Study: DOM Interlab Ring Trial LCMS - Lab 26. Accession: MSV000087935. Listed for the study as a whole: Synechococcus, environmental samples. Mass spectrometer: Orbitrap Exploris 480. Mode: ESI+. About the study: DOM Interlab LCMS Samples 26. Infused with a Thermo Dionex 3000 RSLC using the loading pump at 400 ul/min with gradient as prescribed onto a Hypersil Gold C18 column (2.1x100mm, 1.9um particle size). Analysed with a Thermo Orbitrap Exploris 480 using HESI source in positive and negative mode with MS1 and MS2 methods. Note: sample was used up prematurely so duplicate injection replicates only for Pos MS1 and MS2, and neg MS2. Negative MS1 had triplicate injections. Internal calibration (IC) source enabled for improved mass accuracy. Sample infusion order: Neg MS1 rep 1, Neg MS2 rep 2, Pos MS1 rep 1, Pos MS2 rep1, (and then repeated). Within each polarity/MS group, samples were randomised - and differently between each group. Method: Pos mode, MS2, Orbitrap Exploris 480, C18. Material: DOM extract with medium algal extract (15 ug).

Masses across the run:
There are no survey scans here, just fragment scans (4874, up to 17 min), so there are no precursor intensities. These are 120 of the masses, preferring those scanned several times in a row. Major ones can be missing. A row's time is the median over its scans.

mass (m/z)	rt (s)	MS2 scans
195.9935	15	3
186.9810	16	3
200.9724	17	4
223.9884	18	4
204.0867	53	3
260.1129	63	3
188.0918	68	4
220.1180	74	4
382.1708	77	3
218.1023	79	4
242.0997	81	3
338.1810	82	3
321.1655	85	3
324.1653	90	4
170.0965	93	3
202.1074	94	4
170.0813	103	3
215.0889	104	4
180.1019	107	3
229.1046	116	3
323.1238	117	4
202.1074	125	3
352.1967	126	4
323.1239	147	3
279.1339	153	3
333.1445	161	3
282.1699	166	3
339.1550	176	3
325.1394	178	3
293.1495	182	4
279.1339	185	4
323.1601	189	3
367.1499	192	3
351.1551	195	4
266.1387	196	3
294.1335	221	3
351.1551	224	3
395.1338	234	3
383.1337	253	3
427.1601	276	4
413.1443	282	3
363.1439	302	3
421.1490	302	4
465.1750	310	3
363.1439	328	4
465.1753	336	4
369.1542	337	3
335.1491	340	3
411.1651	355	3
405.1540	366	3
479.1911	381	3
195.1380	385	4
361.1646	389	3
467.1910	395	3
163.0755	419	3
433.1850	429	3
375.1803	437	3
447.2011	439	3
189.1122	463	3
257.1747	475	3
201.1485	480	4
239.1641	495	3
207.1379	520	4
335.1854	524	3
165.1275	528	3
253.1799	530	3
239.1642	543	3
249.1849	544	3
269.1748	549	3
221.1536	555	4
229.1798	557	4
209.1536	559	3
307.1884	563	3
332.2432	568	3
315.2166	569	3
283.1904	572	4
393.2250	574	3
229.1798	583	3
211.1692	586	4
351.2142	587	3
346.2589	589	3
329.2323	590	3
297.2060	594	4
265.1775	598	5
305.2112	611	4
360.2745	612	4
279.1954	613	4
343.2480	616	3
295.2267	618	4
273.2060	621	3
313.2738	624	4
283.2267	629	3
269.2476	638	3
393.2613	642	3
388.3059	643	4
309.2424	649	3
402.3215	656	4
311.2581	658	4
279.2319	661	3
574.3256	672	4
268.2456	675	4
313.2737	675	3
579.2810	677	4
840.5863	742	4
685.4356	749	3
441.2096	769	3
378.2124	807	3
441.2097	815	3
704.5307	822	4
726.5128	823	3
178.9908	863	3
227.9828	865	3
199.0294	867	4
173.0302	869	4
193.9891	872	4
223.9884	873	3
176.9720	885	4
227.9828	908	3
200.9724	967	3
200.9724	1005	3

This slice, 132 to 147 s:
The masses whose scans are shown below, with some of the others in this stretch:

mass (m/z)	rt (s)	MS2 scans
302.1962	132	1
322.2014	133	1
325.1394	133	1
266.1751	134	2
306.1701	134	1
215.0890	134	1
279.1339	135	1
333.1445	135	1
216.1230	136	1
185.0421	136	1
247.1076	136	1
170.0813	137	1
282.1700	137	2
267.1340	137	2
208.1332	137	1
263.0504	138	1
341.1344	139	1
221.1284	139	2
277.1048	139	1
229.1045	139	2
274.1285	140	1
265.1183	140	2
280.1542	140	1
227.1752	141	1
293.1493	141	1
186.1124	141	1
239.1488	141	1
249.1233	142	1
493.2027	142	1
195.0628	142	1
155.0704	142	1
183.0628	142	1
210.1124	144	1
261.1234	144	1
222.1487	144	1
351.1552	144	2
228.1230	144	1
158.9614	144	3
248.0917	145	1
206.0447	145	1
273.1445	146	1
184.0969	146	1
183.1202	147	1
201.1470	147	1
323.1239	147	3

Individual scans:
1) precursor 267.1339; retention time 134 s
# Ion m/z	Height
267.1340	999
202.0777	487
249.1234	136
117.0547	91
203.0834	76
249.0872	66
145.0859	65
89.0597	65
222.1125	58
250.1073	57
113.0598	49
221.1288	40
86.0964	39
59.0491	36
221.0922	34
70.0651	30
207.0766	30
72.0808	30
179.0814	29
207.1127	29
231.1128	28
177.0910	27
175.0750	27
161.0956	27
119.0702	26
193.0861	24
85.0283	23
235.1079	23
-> Ion formula C13H19N2O4+; adduct and structure open. This scan alone may not settle the call.

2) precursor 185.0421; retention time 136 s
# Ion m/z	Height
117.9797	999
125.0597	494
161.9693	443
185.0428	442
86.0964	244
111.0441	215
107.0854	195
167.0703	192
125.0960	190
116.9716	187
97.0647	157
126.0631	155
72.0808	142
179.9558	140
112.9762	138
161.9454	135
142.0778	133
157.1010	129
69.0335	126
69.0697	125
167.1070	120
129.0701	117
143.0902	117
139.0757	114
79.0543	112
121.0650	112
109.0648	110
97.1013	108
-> Small ions: 69.0335 C4H5O+.

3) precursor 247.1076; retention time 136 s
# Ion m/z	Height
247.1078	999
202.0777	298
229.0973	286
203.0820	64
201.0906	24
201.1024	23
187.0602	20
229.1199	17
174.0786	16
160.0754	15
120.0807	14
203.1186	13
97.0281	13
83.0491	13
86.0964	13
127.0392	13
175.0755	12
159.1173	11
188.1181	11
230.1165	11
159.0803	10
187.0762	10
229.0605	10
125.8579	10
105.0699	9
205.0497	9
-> Ion formula probably C13H15N2O3+.

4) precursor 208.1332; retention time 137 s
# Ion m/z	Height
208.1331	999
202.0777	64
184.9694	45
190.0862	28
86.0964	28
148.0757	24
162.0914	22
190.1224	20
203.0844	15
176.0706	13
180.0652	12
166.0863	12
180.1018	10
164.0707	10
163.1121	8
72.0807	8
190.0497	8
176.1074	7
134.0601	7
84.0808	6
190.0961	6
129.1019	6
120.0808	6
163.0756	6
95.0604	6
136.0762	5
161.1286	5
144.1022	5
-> Ion formula probably C12H18NO2+. This spectrum alone may not be enough to confirm it.

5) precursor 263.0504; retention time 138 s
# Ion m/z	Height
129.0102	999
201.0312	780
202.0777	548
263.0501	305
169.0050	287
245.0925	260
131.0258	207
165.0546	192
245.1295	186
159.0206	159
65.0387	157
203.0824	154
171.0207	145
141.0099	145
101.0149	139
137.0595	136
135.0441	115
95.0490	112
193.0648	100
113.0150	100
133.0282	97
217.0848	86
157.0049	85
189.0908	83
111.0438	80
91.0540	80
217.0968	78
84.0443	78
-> Small ions: 84.0443 C4H6NO+, 65.0387 C5H5+.

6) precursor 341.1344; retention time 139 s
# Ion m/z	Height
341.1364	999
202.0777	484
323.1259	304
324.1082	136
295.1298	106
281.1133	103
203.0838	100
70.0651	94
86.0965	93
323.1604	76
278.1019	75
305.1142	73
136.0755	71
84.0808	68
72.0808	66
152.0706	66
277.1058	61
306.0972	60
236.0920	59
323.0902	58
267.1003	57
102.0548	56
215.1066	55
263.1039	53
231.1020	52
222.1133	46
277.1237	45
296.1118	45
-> Losses from the precursor: NH3 to 324.1082, 2 H2O to 305.1142, CH2O2 to 295.1298, C2H4O2 to 281.1133. Small ions: 152.0706 C8H10NO2+, 136.0755 C8H10NO+, 102.0548 C4H8NO2+, 86.0965 C5H12N+, 84.0808 C5H10N+, 72.0808 C4H10N+, 70.0651 C4H8N+. Commonly read as 86.0965 (leucine or isoleucine immonium), 70.0651 (proline immonium), though other structures fit.

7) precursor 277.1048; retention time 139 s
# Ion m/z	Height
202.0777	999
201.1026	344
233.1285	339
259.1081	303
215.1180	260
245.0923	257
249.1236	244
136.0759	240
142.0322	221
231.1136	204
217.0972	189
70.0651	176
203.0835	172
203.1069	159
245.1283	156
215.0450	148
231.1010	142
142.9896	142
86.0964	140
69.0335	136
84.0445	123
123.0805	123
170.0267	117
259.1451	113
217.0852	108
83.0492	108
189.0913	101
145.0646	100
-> Small ions: 136.0759 C8H10NO+, 123.0805 C8H11O+, 86.0964 C5H12N+, 84.0445 C4H6NO+, 83.0492 C5H7O+, 70.0651 C4H8N+, 69.0335 C4H5O+. Commonly read as 136.0759 (tyrosine immonium), 70.0651 (proline immonium), though other structures fit.

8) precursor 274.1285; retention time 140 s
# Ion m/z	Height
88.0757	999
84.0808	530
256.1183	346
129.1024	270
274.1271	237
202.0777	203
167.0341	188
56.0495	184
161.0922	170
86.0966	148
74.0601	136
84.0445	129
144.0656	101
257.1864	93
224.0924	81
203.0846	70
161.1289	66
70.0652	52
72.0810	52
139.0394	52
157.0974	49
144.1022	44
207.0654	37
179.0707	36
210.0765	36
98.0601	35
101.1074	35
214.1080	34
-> Ion formula probably C12H20NO6+. This spectrum alone may not be enough to confirm it. Confidence 0.77.
Peak formulas, by exact mass:
274.1271 = C12H20NO6+ (precursor)
256.1183 = C12H18NO5+ loss of H2O
224.0924 = C11H14NO4+
144.1022 = C7H14NO2+
144.0656 = C6H10NO3+
139.0394 = C7H7O3+
88.0757 = C4H10NO+
86.0966 = C5H12N+
84.0808 = C5H10N+
84.0445 = C4H6NO+
74.0601 = C3H8NO+
72.0810 = C4H10N+
70.0652 = C4H8N+
56.0495 = C3H6N+

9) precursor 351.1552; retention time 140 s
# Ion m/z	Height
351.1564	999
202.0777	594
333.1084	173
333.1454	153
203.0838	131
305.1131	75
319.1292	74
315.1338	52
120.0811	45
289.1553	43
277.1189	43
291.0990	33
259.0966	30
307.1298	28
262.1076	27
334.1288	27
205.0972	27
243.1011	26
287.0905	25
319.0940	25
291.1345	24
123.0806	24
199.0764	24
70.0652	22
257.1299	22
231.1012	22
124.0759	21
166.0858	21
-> Ion formula probably C17H23N2O6+. Another ion of the same compound would help confirm this. Confidence 0.72.
Peak formulas, by exact mass:
351.1564 = C17H23N2O6+ (precursor)
334.1288 = C17H20NO6+ loss of NH3
333.1454 = C17H21N2O5+ loss of H2O
319.1292 = C16H19N2O5+ loss of CH4O
315.1338 = C17H19N2O4+ loss of 2 H2O
305.1131 = C15H17N2O5+ loss of C2H6O
291.1345 = C15H19N2O4+ loss of C2H4O2
289.1553 = C16H21N2O3+ loss of CH2O3
287.0905 = C16H15O5+
277.1189 = C14H17N2O4+ loss of C3H6O2
262.1076 = C14H16NO4+ loss of C3H7NO2
259.0966 = C15H15O4+ loss of C2H8N2O2
243.1011 = C15H15O3+
205.0972 = C11H13N2O2+
123.0806 = C8H11O+
120.0811 = C8H10N+

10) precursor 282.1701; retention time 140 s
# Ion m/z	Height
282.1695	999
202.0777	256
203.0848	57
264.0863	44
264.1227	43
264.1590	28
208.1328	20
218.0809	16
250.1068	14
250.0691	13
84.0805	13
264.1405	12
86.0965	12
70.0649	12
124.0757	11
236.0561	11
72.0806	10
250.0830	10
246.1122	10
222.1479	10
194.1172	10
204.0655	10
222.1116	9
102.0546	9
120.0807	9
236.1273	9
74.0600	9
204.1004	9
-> Ion formula probably C15H24NO4+. This spectrum alone may not be enough to confirm it.

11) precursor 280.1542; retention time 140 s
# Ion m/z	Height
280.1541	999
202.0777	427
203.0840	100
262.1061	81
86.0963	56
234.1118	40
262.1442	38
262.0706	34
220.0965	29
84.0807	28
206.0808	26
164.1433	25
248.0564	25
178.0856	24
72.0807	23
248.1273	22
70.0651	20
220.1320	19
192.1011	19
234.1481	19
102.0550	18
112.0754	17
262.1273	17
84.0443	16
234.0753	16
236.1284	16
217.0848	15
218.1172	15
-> Ion formula probably C15H22NO4+.

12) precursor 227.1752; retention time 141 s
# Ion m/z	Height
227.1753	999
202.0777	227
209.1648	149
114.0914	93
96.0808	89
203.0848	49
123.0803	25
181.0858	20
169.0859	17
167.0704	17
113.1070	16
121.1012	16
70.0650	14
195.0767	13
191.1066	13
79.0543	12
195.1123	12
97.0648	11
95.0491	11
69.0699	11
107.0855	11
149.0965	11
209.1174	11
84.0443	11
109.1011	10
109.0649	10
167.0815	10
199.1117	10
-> Ion formula probably C12H23N2O2+. Confidence 0.58.
Peak formulas, by exact mass:
227.1753 = C12H23N2O2+ (precursor)
209.1648 = C12H21N2O+ loss of H2O
149.0965 = C10H13O+
123.0803 = C8H11O+
121.1012 = C9H13+
114.0914 = C6H12NO+
113.1070 = C6H13N2+
109.1011 = C8H13+
109.0649 = C7H9O+
107.0855 = C8H11+
97.0648 = C6H9O+
96.0808 = C6H10N+
95.0491 = C6H7O+
84.0443 = C4H6NO+
79.0543 = C6H7+
70.0650 = C4H8N+
69.0699 = C5H9+

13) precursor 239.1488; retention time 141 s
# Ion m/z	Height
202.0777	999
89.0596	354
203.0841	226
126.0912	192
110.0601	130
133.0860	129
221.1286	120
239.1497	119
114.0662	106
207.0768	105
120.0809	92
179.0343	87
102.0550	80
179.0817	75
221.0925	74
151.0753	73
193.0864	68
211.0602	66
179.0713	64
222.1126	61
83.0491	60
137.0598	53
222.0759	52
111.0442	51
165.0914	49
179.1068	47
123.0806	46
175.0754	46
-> Ion formula C10H23O6+; adduct and structure open. This scan alone may not settle the call.

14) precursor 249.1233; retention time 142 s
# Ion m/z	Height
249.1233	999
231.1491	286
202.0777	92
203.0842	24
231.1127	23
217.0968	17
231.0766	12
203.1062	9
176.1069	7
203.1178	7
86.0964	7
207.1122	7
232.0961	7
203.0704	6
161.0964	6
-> Ion formula C13H17N2O3+; adduct and structure open. Another ion of the same compound would help confirm this.

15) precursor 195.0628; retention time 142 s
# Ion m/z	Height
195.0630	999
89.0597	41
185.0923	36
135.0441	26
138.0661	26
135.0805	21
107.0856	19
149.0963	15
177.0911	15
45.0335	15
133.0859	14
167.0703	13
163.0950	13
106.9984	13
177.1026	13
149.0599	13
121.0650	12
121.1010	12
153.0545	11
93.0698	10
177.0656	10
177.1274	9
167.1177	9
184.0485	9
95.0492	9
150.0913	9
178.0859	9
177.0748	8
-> Small ions: 153.0545 C8H9O3+, 138.0661 C6H8N3O+, 95.0492 C6H7O+, 93.0698 C7H9+, 89.0597 C4H9O2+, 45.0335 C2H5O+. Commonly read as 89.0597 (polyethylene glycol unit), though other structures fit.

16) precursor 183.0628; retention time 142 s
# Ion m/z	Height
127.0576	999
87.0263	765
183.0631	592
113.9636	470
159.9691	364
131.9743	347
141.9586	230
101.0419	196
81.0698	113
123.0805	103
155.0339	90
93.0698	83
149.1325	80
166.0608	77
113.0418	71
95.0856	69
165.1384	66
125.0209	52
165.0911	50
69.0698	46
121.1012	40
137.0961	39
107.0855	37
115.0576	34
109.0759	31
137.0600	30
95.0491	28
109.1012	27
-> Small ions: 166.0608 C7H8N3O2+, 81.0698 C6H9+.

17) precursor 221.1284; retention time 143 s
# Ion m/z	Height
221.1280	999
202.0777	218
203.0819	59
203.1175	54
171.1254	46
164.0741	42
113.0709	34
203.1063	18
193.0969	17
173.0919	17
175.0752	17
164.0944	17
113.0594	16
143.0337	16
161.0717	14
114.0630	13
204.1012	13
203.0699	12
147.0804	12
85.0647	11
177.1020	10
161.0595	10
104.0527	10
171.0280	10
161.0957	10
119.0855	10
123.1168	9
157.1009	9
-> Ion formula C12H17N2O2+; adduct and structure open. This scan alone may not settle the call.

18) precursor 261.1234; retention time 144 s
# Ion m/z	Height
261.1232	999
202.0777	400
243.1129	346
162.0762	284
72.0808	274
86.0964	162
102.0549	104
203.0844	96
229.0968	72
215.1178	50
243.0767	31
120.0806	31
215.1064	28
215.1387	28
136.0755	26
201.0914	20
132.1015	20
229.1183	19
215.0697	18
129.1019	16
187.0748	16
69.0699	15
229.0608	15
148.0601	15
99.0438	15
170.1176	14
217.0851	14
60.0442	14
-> Ion formula probably C14H17N2O3+. Confidence 0.60.
Peak formulas, by exact mass:
261.1232 = C14H17N2O3+ (precursor)
243.1129 = C14H15N2O2+ loss of H2O
229.0968 = C13H13N2O2+ loss of CH4O
215.1178 = C13H15N2O+ loss of CH2O2
215.0697 = C13H11O3+ loss of CH6N2
201.0914 = C13H13O2+ loss of CH4N2O
136.0755 = C8H10NO+
129.1019 = C6H13N2O+
120.0806 = C8H10N+
102.0549 = C4H8NO2+
86.0964 = C5H12N+
72.0808 = C4H10N+

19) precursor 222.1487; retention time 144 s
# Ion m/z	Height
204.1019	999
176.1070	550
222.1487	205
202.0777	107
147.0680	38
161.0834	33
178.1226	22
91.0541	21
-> Ion formula C13H20NO2+; adduct and structure open.

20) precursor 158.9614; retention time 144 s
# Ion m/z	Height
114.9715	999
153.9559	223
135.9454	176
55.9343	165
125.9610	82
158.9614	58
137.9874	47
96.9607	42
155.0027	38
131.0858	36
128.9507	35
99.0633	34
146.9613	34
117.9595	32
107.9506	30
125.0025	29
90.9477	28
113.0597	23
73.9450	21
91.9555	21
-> Likely salt cluster ion. Confidence 0.80.

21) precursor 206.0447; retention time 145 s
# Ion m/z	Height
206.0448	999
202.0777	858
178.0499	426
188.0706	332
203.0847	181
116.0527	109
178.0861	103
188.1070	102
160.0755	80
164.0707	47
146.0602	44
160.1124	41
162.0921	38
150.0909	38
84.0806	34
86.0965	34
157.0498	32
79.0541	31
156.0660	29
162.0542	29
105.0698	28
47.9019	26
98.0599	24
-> Ion formula probably C10H8NO4+. This spectrum alone may not be enough to confirm it.

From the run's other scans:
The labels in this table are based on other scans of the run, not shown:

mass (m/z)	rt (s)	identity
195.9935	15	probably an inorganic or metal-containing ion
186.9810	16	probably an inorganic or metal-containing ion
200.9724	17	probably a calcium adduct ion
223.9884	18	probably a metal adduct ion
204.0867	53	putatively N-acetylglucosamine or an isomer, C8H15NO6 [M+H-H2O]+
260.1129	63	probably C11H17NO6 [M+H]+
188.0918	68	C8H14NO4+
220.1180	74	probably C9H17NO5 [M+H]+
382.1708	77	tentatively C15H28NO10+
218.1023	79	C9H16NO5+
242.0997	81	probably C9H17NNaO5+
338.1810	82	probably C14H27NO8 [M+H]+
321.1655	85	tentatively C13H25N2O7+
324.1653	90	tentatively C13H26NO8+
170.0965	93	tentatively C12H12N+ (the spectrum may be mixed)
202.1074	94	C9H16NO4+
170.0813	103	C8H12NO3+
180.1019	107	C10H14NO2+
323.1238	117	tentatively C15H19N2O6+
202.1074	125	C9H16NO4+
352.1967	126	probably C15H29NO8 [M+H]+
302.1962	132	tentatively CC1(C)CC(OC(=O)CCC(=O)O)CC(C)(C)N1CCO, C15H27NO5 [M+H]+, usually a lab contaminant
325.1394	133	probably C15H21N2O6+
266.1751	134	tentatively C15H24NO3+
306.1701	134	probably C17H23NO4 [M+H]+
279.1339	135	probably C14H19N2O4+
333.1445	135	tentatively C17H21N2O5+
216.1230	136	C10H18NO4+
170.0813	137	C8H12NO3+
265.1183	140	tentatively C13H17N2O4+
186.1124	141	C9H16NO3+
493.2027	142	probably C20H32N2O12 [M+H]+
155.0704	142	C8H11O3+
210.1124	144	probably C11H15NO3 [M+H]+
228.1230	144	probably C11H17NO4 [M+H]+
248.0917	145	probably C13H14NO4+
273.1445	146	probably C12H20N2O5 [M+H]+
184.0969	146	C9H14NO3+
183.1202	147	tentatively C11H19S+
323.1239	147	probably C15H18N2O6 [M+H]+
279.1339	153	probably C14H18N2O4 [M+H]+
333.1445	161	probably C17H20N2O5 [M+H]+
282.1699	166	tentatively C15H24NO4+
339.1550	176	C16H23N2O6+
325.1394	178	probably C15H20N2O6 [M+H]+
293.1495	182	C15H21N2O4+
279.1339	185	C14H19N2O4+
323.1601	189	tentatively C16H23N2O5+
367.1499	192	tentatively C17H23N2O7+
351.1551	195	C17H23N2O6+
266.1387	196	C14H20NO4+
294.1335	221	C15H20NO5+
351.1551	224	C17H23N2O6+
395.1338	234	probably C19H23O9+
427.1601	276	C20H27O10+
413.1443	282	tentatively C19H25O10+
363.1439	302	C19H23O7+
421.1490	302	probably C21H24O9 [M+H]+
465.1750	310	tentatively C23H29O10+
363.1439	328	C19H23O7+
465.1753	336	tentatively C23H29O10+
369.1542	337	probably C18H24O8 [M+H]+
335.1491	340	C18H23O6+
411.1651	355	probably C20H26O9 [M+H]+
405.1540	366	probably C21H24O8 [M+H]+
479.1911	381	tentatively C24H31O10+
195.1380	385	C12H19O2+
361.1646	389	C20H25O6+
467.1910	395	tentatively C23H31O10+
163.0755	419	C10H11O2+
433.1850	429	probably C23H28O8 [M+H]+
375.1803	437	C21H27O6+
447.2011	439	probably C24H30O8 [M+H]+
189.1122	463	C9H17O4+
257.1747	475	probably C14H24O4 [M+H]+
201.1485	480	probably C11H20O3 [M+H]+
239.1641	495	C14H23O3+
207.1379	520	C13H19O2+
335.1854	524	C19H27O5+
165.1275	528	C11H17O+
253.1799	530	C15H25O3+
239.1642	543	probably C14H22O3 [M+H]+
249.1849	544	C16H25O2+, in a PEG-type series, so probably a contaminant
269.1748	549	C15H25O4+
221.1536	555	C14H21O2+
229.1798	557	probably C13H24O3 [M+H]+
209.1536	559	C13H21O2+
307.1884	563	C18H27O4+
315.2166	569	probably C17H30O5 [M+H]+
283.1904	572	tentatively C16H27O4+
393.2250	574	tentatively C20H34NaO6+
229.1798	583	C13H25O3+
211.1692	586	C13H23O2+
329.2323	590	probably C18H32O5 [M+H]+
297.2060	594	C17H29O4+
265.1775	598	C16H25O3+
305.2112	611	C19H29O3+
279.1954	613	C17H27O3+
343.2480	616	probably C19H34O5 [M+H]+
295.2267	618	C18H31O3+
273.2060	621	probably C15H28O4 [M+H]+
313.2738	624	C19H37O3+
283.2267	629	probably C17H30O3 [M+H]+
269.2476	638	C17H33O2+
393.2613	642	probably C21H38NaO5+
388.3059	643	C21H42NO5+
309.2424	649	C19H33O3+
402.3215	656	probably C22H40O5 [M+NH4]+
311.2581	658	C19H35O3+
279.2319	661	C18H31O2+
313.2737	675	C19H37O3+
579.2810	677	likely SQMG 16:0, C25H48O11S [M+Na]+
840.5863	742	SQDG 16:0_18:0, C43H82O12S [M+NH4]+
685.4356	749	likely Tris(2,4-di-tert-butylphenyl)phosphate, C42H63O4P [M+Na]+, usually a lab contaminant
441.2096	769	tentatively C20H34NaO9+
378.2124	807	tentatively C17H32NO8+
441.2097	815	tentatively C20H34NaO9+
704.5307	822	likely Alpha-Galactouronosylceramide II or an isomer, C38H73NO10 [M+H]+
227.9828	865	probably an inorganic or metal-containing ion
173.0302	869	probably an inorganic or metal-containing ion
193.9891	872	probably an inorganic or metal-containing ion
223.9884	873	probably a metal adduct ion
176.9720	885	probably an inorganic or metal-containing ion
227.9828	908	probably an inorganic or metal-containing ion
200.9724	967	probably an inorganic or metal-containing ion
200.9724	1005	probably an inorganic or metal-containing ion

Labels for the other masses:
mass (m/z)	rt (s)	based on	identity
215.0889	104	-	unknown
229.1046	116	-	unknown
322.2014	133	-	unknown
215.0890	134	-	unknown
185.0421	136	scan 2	unknown
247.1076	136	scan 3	tentatively C13H15N2O3+
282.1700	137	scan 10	tentatively C15H24NO4+
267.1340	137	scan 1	probably C13H19N2O4+
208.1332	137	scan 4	tentatively C12H18NO2+
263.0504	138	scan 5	unknown
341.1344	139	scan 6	unknown
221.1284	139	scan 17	probably C12H17N2O2+
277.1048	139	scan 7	unknown
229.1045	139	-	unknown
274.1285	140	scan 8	tentatively C12H20NO6+
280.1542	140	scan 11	tentatively C15H22NO4+
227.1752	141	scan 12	tentatively C12H23N2O2+
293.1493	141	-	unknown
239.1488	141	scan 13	probably C10H23O6+
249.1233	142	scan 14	probably C13H17N2O3+
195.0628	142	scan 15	unknown
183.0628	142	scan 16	unknown
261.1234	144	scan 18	tentatively C14H17N2O3+
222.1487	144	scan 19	probably C13H20NO2+
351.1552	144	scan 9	tentatively C17H23N2O6+
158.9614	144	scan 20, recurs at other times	probably a salt cluster ion (perhaps background, or a peak's tail)
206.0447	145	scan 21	tentatively C10H8NO4+
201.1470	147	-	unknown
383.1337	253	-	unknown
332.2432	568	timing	probably [M+NH4]+ of the molecule that gives 315.2166 (C17H30O5)
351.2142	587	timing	probably [M+Na]+ of the molecule that gives 329.2323 (C18H32O5)
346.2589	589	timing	probably [M+NH4]+ of the molecule that gives 329.2323 (C18H32O5)
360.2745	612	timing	probably [M+NH4]+ of the molecule that gives 343.2480 (C19H34O5)
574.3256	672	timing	probably [M+NH4]+ of the molecule that gives 579.2810 (likely SQMG 16:0)
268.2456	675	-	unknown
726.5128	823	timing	probably [M+Na]+ of the molecule that gives 704.5307 (likely Alpha-Galactouronosylceramide II or an isomer)
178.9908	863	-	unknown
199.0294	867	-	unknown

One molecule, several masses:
- At 569 s, 2 masses probably come from one molecule, C17H30O5: 315.2166 [M+H]+ and 332.2432 [M+NH4]+.
- At 590 s, 3 masses probably come from one molecule, C18H32O5: 329.2323 [M+H]+, 351.2142 [M+Na]+ and 346.2589 [M+NH4]+.
- At 616 s, 2 masses probably come from one molecule, C19H34O5: 343.2480 [M+H]+ and 360.2745 [M+NH4]+.
- At 677 s, 2 masses probably come from one molecule, likely SQMG 16:0 (C25H48O11S): 579.2810 [M+Na]+ and 574.3256 [M+NH4]+.
- At 822 s, 2 masses probably come from one molecule, likely Alpha-Galactouronosylceramide II or an isomer (C38H73NO10): 704.5307 [M+H]+ and 726.5128 [M+Na]+.